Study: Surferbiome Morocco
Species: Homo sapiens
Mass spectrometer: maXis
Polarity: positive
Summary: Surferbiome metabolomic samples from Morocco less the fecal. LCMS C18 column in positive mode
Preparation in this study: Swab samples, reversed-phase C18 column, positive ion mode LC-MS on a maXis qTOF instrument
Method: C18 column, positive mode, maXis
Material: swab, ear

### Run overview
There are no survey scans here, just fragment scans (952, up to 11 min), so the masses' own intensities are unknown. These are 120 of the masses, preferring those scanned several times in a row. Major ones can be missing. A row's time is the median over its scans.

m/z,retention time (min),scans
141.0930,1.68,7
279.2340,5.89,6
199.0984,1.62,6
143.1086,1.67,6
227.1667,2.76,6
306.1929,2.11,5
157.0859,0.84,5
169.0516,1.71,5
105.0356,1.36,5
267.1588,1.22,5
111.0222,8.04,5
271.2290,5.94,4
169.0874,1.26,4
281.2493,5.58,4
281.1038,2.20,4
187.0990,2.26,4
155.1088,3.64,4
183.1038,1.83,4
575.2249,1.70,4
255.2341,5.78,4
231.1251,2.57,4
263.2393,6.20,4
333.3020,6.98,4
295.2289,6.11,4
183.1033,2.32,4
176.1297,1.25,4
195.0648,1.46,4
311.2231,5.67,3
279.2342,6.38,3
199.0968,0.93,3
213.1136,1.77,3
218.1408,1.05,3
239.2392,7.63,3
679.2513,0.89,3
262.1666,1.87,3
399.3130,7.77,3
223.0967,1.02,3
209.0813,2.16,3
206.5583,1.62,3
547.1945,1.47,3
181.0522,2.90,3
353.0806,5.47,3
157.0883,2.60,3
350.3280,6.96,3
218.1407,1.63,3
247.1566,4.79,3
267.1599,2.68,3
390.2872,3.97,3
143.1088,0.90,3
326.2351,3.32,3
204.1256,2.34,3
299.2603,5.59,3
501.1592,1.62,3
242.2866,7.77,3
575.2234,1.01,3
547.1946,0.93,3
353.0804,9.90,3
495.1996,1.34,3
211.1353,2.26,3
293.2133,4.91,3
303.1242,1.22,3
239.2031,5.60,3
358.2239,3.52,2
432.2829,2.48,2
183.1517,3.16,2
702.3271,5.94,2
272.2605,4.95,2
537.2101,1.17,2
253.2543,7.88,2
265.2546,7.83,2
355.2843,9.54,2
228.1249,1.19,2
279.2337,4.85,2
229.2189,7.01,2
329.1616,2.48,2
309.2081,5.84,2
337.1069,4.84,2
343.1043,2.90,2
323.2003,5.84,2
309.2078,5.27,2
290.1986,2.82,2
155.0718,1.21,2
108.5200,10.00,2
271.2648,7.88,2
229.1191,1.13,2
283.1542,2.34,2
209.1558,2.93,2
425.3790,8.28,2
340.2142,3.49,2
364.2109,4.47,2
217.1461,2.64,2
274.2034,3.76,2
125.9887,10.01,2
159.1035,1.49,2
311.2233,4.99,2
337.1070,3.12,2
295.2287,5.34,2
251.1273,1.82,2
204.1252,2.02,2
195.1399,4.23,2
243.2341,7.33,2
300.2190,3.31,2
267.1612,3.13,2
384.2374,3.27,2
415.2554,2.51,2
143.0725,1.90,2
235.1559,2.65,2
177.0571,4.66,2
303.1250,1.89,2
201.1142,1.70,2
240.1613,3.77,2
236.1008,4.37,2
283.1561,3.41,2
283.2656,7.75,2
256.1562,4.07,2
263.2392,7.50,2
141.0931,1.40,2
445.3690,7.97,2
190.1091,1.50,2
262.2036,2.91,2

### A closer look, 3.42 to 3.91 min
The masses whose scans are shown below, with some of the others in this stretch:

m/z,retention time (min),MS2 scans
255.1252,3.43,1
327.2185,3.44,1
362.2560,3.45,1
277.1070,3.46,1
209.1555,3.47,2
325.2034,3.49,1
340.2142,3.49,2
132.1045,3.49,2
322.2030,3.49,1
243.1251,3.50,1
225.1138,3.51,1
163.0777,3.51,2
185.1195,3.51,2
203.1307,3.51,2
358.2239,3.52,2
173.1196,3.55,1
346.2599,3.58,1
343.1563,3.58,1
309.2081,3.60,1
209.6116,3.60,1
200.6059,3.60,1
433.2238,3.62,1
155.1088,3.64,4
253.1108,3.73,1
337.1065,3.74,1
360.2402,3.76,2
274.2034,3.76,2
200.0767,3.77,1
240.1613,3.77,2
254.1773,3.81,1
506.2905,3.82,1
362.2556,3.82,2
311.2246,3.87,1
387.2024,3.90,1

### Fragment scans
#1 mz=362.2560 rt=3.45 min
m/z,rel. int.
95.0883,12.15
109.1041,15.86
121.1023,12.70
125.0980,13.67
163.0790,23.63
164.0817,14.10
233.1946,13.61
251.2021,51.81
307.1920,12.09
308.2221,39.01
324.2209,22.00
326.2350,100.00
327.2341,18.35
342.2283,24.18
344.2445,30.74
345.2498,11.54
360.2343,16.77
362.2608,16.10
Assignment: Ion formula probably C18H36NO6+.
Peak assignments:
121.1023: C9H13+
125.0980: C8H13O+
251.2021: C16H27O2+
326.2350: C18H32NO4+ (2 H2O lost)
344.2445: C18H34NO5+ (H2O lost)
362.2608: C18H36NO6+ precursor

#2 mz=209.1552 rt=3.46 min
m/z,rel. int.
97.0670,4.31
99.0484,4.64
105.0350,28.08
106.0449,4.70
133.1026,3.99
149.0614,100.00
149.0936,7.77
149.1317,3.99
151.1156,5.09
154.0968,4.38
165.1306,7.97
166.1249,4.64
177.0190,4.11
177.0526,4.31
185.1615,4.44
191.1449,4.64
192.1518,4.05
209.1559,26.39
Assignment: Ion formula C13H21O2+; adduct and structure open. A better scan would help confirm this. Much of the strong signal is not assigned to this ion.

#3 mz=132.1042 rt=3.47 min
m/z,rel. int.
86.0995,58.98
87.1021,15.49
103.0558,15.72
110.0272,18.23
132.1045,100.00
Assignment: Ion formula C6H14NO2+; adduct and structure open. A better scan would help confirm this.

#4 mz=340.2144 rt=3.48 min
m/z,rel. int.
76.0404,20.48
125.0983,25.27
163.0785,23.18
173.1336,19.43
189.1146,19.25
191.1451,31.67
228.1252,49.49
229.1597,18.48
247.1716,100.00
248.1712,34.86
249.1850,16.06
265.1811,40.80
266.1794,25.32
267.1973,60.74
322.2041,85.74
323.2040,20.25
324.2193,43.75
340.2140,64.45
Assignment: Ion formula C18H30NO5+; adduct and structure open.
Peak assignments:
76.0404: C2H6NO2+
125.0983: C8H13O+
163.0785: C10H11O2+
173.1336: C13H17+
189.1146: C9H17O4+
191.1451: C13H19O+
228.1252: C11H18NO4+
229.1597: C16H21O+
247.1716: C16H23O2+ (C2H7NO3 lost)
249.1850: C16H25O2+ (C2H5NO3 lost)
265.1811: C16H25O3+ (C2H5NO2 lost)
266.1794: C15H24NO3+ (C3H6O2 lost)
267.1973: C16H27O3+ (C2H3NO2 lost)
322.2041: C18H28NO4+ (H2O lost)
340.2140: C18H30NO5+ precursor

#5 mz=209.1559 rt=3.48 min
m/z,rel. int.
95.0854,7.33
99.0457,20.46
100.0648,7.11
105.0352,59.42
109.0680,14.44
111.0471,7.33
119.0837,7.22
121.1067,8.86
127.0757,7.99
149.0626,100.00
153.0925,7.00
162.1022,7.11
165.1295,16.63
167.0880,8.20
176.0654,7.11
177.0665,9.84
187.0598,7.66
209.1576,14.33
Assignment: Ion formula probably C13H21O2+. Possibly formed in the source.

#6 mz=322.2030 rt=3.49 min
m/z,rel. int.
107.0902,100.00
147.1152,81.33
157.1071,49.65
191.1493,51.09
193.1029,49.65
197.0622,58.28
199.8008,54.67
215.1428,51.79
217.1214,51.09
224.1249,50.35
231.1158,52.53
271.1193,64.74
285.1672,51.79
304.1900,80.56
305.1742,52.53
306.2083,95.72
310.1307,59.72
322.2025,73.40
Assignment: Ion formula probably C18H28NO4+. Much of the strong signal is not assigned to this ion.

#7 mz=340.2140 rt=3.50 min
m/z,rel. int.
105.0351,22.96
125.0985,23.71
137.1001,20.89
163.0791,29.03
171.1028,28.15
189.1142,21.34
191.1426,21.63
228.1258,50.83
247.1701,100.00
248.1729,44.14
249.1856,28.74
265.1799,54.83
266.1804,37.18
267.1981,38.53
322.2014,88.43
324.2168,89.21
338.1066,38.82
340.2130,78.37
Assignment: Ion formula C18H30NO5+; adduct and structure open.
Peak assignments:
105.0351: C7H5O+
125.0985: C8H13O+
171.1028: C9H15O3+
189.1142: C9H17O4+
228.1258: C11H18NO4+
247.1701: C16H23O2+ (C2H7NO3 lost)
249.1856: C16H25O2+ (C2H5NO3 lost)
265.1799: C16H25O3+ (C2H5NO2 lost)
267.1981: C16H27O3+ (C2H3NO2 lost)
322.2014: C18H28NO4+ (H2O lost)
340.2130: C18H30NO5+ precursor

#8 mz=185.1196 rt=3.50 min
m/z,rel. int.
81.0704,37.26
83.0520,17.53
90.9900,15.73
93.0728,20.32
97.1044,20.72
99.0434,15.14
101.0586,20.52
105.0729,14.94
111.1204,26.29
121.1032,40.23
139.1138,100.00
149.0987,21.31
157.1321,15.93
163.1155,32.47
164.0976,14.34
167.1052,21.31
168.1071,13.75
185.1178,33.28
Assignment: Ion formula C10H17O3+; adduct and structure open.

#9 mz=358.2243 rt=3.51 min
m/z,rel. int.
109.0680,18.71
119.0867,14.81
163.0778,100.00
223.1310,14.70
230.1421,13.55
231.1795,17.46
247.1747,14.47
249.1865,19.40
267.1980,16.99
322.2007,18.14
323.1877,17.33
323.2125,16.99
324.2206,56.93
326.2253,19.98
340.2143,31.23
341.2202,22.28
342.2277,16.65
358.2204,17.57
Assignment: Ion formula C18H32NO6+; adduct and structure open. Another ion of the same compound would help confirm this.
Peak assignments:
119.0867: C9H11+
163.0778: C10H11O2+
230.1421: C11H20NO4+
249.1865: C16H25O2+
267.1980: C16H27O3+ (C2H5NO3 lost)
322.2007: C18H28NO4+ (2 H2O lost)
323.1877: C18H27O5+ (H2O + NH3 lost)
340.2143: C18H30NO5+ (H2O lost)

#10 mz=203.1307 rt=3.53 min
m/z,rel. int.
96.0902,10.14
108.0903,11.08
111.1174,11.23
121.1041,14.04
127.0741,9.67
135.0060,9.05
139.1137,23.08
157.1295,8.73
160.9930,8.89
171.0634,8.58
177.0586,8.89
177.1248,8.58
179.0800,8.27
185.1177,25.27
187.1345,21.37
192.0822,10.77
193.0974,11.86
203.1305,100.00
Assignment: Ion formula probably C10H19O4+.

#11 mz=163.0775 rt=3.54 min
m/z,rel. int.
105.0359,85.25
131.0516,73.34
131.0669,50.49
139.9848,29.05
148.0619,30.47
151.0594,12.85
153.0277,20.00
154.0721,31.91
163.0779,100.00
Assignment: Ion formula probably C10H11O2+. A better scan would help confirm this.

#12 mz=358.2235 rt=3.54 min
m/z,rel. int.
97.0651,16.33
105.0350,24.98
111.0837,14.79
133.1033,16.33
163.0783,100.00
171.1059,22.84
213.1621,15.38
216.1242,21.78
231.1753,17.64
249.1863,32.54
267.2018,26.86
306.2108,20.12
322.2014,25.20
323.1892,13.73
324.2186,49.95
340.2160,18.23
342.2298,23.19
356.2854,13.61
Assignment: Ion formula probably C18H32NO6+. Another ion of the same compound would help confirm this.
Peak assignments:
97.0651: C6H9O+
105.0350: C7H5O+
133.1033: C10H13+
163.0783: C10H11O2+
216.1242: C10H18NO4+
231.1753: C16H23O+
249.1863: C16H25O2+
322.2014: C18H28NO4+ (2 H2O lost)
323.1892: C18H27O5+ (H2O + NH3 lost)
340.2160: C18H30NO5+ (H2O lost)

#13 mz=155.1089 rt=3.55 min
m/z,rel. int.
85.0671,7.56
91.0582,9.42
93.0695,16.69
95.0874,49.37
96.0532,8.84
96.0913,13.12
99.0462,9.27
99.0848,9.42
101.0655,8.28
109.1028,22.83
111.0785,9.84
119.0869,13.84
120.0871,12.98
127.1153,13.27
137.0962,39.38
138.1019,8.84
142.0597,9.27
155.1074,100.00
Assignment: Ion formula C9H15O2+; adduct and structure open.
Chance of each structure for C9H14O2 [M+H]+:
0.09 Octahydrocoumarin, trans-(-)-, O=C1CCC2CCCCC2O1
0.04 5-(1-methylcyclobutyl)oxolan-2-one, CC1(C2CCC(=O)O2)CCC1
0.03 5-pent-4-enyloxolan-2-one, C=CCCCC1CCC(=O)O1
0.84 something else
Peak assignments:
85.0671: C5H9O+ (C4H6O lost)
93.0695: C7H9+ (C2H6O2 lost)
95.0874: C7H11+ (C2H4O2 lost)
99.0462: C5H7O2+ (C4H8 lost)
109.1028: C8H13+ (CH2O2 lost)
119.0869: C9H11+ (2 H2O lost)
137.0962: C9H13O+ (H2O lost)
155.1074: C9H15O2+ precursor

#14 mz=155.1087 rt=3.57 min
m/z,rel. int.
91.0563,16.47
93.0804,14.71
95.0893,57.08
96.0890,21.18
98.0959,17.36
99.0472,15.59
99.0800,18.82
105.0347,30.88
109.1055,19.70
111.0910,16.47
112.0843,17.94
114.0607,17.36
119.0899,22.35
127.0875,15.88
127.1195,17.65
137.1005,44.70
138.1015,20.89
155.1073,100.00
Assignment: Ion formula probably C9H15O2+.

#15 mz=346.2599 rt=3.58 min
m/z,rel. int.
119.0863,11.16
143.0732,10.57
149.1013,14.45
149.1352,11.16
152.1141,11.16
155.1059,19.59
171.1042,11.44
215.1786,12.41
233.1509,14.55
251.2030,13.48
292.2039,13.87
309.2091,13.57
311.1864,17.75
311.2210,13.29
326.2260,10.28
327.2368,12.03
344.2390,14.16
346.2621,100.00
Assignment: Ion formula C18H36NO5+; adduct and structure open. A better scan would help confirm this.

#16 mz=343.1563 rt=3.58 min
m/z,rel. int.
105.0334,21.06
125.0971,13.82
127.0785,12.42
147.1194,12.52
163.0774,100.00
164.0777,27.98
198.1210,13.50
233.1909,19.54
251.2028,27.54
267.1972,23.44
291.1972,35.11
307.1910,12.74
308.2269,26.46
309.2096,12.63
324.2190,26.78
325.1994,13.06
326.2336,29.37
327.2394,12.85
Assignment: Ion formula probably C20H23O5+. Much of the strong signal is not assigned to this ion.

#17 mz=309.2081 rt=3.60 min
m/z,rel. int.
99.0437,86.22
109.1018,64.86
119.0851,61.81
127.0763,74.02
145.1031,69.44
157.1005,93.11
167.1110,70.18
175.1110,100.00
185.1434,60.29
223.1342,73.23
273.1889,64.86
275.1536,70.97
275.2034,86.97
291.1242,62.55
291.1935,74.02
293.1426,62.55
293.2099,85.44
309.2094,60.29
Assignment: Ion formula probably C18H29O4+.

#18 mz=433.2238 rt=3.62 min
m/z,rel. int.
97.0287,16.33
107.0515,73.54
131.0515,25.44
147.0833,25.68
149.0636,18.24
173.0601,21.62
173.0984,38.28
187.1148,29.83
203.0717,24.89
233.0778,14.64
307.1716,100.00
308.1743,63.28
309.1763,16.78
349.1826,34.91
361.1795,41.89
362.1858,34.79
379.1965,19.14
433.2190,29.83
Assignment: C24H33O7+; most likely C24H32O7 as [M+H]+. No structure assigned.
Peak assignments:
97.0287: C5H5O2+
107.0515: C7H7O+
131.0515: C9H7O+
147.0833: C10H11O+
173.0601: C11H9O2+
173.0984: C12H13O+
187.1148: C13H15O+
203.0717: C12H11O3+
307.1716: C21H23O2+
349.1826: C23H25O3+
361.1795: C24H25O3+
379.1965: C24H27O4+ (3 H2O lost)

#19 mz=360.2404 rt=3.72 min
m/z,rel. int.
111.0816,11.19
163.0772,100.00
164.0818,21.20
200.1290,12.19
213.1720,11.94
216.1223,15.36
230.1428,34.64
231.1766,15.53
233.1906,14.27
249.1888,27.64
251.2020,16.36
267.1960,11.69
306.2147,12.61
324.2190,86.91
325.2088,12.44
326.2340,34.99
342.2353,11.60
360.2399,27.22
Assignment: Precursor loses 2 H2O to 324.2190. Formula candidates: C18H34NO6+, score 0.57. If C18H34NO6+: fragments: 324.2190 C18H30NO4+, 267.1960 C16H27O3+, 251.2020 C16H27O2+, 249.1888 C16H25O2+, 233.1906 C16H25O+, 231.1766 C16H23O+, 230.1428 C11H20NO4+, 200.1290 C10H18NO3+, 163.0772 C10H11O2+, 111.0816 C7H11O+.

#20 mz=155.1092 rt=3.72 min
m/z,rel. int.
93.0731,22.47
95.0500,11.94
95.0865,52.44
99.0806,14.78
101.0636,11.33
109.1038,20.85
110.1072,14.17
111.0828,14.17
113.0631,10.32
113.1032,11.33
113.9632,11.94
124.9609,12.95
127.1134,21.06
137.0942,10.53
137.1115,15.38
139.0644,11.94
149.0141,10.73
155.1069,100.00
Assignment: Ion formula probably C9H15O2+.

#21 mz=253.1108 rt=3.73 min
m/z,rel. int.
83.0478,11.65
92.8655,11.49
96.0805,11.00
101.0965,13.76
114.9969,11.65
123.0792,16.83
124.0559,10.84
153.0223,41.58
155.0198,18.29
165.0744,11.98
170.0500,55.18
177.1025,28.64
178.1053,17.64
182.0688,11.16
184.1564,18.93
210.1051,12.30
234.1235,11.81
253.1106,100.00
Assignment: Precursor loses HNCO to 210.1051. Formula candidates: C14H13N4O+, score 0.15.

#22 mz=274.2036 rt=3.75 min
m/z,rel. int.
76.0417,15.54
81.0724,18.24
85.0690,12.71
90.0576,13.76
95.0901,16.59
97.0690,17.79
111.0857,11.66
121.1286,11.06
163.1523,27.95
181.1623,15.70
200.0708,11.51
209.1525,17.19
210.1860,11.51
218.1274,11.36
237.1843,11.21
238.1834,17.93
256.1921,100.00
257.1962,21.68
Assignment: Ion formula C14H28NO4+; adduct and structure open. Much of the strong signal is not assigned to this ion.

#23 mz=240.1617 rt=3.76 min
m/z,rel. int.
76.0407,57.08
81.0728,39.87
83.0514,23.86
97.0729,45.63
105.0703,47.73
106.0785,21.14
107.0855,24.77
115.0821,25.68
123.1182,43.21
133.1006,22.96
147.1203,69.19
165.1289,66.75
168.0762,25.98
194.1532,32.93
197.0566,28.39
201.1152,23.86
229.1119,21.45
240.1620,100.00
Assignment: Ion formula probably C13H22NO3+.

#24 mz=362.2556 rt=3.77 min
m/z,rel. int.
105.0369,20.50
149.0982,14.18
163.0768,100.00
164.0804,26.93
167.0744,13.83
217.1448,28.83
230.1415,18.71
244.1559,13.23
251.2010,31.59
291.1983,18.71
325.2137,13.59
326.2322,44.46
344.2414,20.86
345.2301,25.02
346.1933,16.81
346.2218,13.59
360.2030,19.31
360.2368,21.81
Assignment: Ion formula probably C18H36NO6+. Another ion of the same compound would help confirm this.
Peak assignments:
149.0982: C10H13O+
163.0768: C10H11O2+
217.1448: C11H21O4+
230.1415: C11H20NO4+
244.1559: C12H22NO4+
251.2010: C16H27O2+
291.1983: C18H27O3+
326.2322: C18H32NO4+ (2 H2O lost)
345.2301: C18H33O6+ (NH3 lost)
346.2218: C17H32NO6+ (CH4 lost)

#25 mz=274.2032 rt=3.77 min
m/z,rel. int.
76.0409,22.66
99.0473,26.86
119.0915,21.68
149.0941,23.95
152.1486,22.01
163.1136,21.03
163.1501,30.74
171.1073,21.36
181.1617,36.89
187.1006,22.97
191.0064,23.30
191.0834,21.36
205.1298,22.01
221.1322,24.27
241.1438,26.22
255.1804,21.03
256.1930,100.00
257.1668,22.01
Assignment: Ion formula probably C14H28NO4+. Much of the strong signal is not assigned to this ion.

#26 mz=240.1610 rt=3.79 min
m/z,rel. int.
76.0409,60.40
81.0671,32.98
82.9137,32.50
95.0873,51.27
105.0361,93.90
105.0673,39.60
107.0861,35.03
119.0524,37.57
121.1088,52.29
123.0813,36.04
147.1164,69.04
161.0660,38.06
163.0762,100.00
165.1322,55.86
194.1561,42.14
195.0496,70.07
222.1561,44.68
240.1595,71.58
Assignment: Ion formula C13H22NO3+; adduct and structure open.

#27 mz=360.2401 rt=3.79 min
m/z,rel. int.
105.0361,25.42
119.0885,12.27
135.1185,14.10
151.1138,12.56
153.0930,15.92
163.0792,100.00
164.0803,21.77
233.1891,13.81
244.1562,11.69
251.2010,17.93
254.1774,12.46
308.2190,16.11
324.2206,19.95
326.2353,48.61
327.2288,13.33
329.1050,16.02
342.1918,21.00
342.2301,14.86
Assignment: Precursor loses H2O to 342.2301, 2 H2O to 324.2206. Small ions: 135.1185 C10H15+.

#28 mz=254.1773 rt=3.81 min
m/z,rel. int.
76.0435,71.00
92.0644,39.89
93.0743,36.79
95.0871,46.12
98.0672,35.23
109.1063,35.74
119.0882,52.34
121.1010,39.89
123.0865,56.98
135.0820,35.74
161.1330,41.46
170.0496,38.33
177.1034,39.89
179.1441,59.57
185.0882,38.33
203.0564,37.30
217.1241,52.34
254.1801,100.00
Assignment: Ion formula probably C14H24NO3+. Much of the strong signal is not assigned to this ion.

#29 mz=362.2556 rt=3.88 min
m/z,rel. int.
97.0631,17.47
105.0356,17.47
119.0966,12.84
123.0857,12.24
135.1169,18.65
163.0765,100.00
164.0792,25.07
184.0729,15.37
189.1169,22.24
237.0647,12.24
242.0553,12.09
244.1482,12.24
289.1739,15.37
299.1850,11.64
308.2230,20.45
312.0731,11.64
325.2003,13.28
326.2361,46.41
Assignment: Precursor loses 2 H2O to 326.2361, 3 H2O to 308.2230. Formula candidates: C18H36NO6+, score 0.39.

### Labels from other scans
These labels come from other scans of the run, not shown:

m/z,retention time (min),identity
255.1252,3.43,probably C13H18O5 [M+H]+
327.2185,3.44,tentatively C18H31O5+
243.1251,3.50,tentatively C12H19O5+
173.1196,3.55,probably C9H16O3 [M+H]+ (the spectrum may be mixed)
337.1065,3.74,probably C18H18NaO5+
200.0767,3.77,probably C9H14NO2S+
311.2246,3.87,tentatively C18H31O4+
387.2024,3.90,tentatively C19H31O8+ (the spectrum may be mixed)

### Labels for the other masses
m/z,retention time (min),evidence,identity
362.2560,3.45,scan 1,tentatively C18H36NO6+
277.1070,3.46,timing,probably [M+Na]+ of the molecule that gives 255.1252 (C13H18O5)
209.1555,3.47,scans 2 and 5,probably C13H21O2+ (the spectrum may be mixed)
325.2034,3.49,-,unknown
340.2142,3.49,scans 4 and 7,C18H30NO5+
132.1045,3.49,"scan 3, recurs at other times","probably C6H14NO2+ (perhaps background, or a peak's tail)"
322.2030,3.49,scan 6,tentatively C18H28NO4+ (the spectrum may be mixed)
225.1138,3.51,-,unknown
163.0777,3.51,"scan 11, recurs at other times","tentatively C10H11O2+ (perhaps background, or a peak's tail)"
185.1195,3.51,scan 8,probably C10H17O3+
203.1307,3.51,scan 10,tentatively C10H19O4+
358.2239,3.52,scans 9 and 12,probably C18H32NO6+
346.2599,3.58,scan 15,probably C18H36NO5+
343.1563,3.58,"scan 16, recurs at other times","tentatively C20H23O5+ (the spectrum may be mixed) (perhaps background, or a peak's tail)"
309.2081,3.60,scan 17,tentatively C18H29O4+
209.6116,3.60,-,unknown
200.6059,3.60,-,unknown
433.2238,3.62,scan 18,probably C24H32O7 [M+H]+
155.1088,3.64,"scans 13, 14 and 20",C9H15O2+
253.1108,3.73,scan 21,unknown
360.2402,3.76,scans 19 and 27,unknown
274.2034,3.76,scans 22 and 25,probably C14H28NO4+ (the spectrum may be mixed)
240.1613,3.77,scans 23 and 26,tentatively C13H22NO3+
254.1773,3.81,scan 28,tentatively C14H24NO3+ (the spectrum may be mixed)
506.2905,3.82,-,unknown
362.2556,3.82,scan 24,tentatively C18H36NO6+

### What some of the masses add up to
- At 3.43 min, 2 masses probably come from one molecule, C13H18O5: 255.1252 [M+H]+ and 277.1070 [M+Na]+.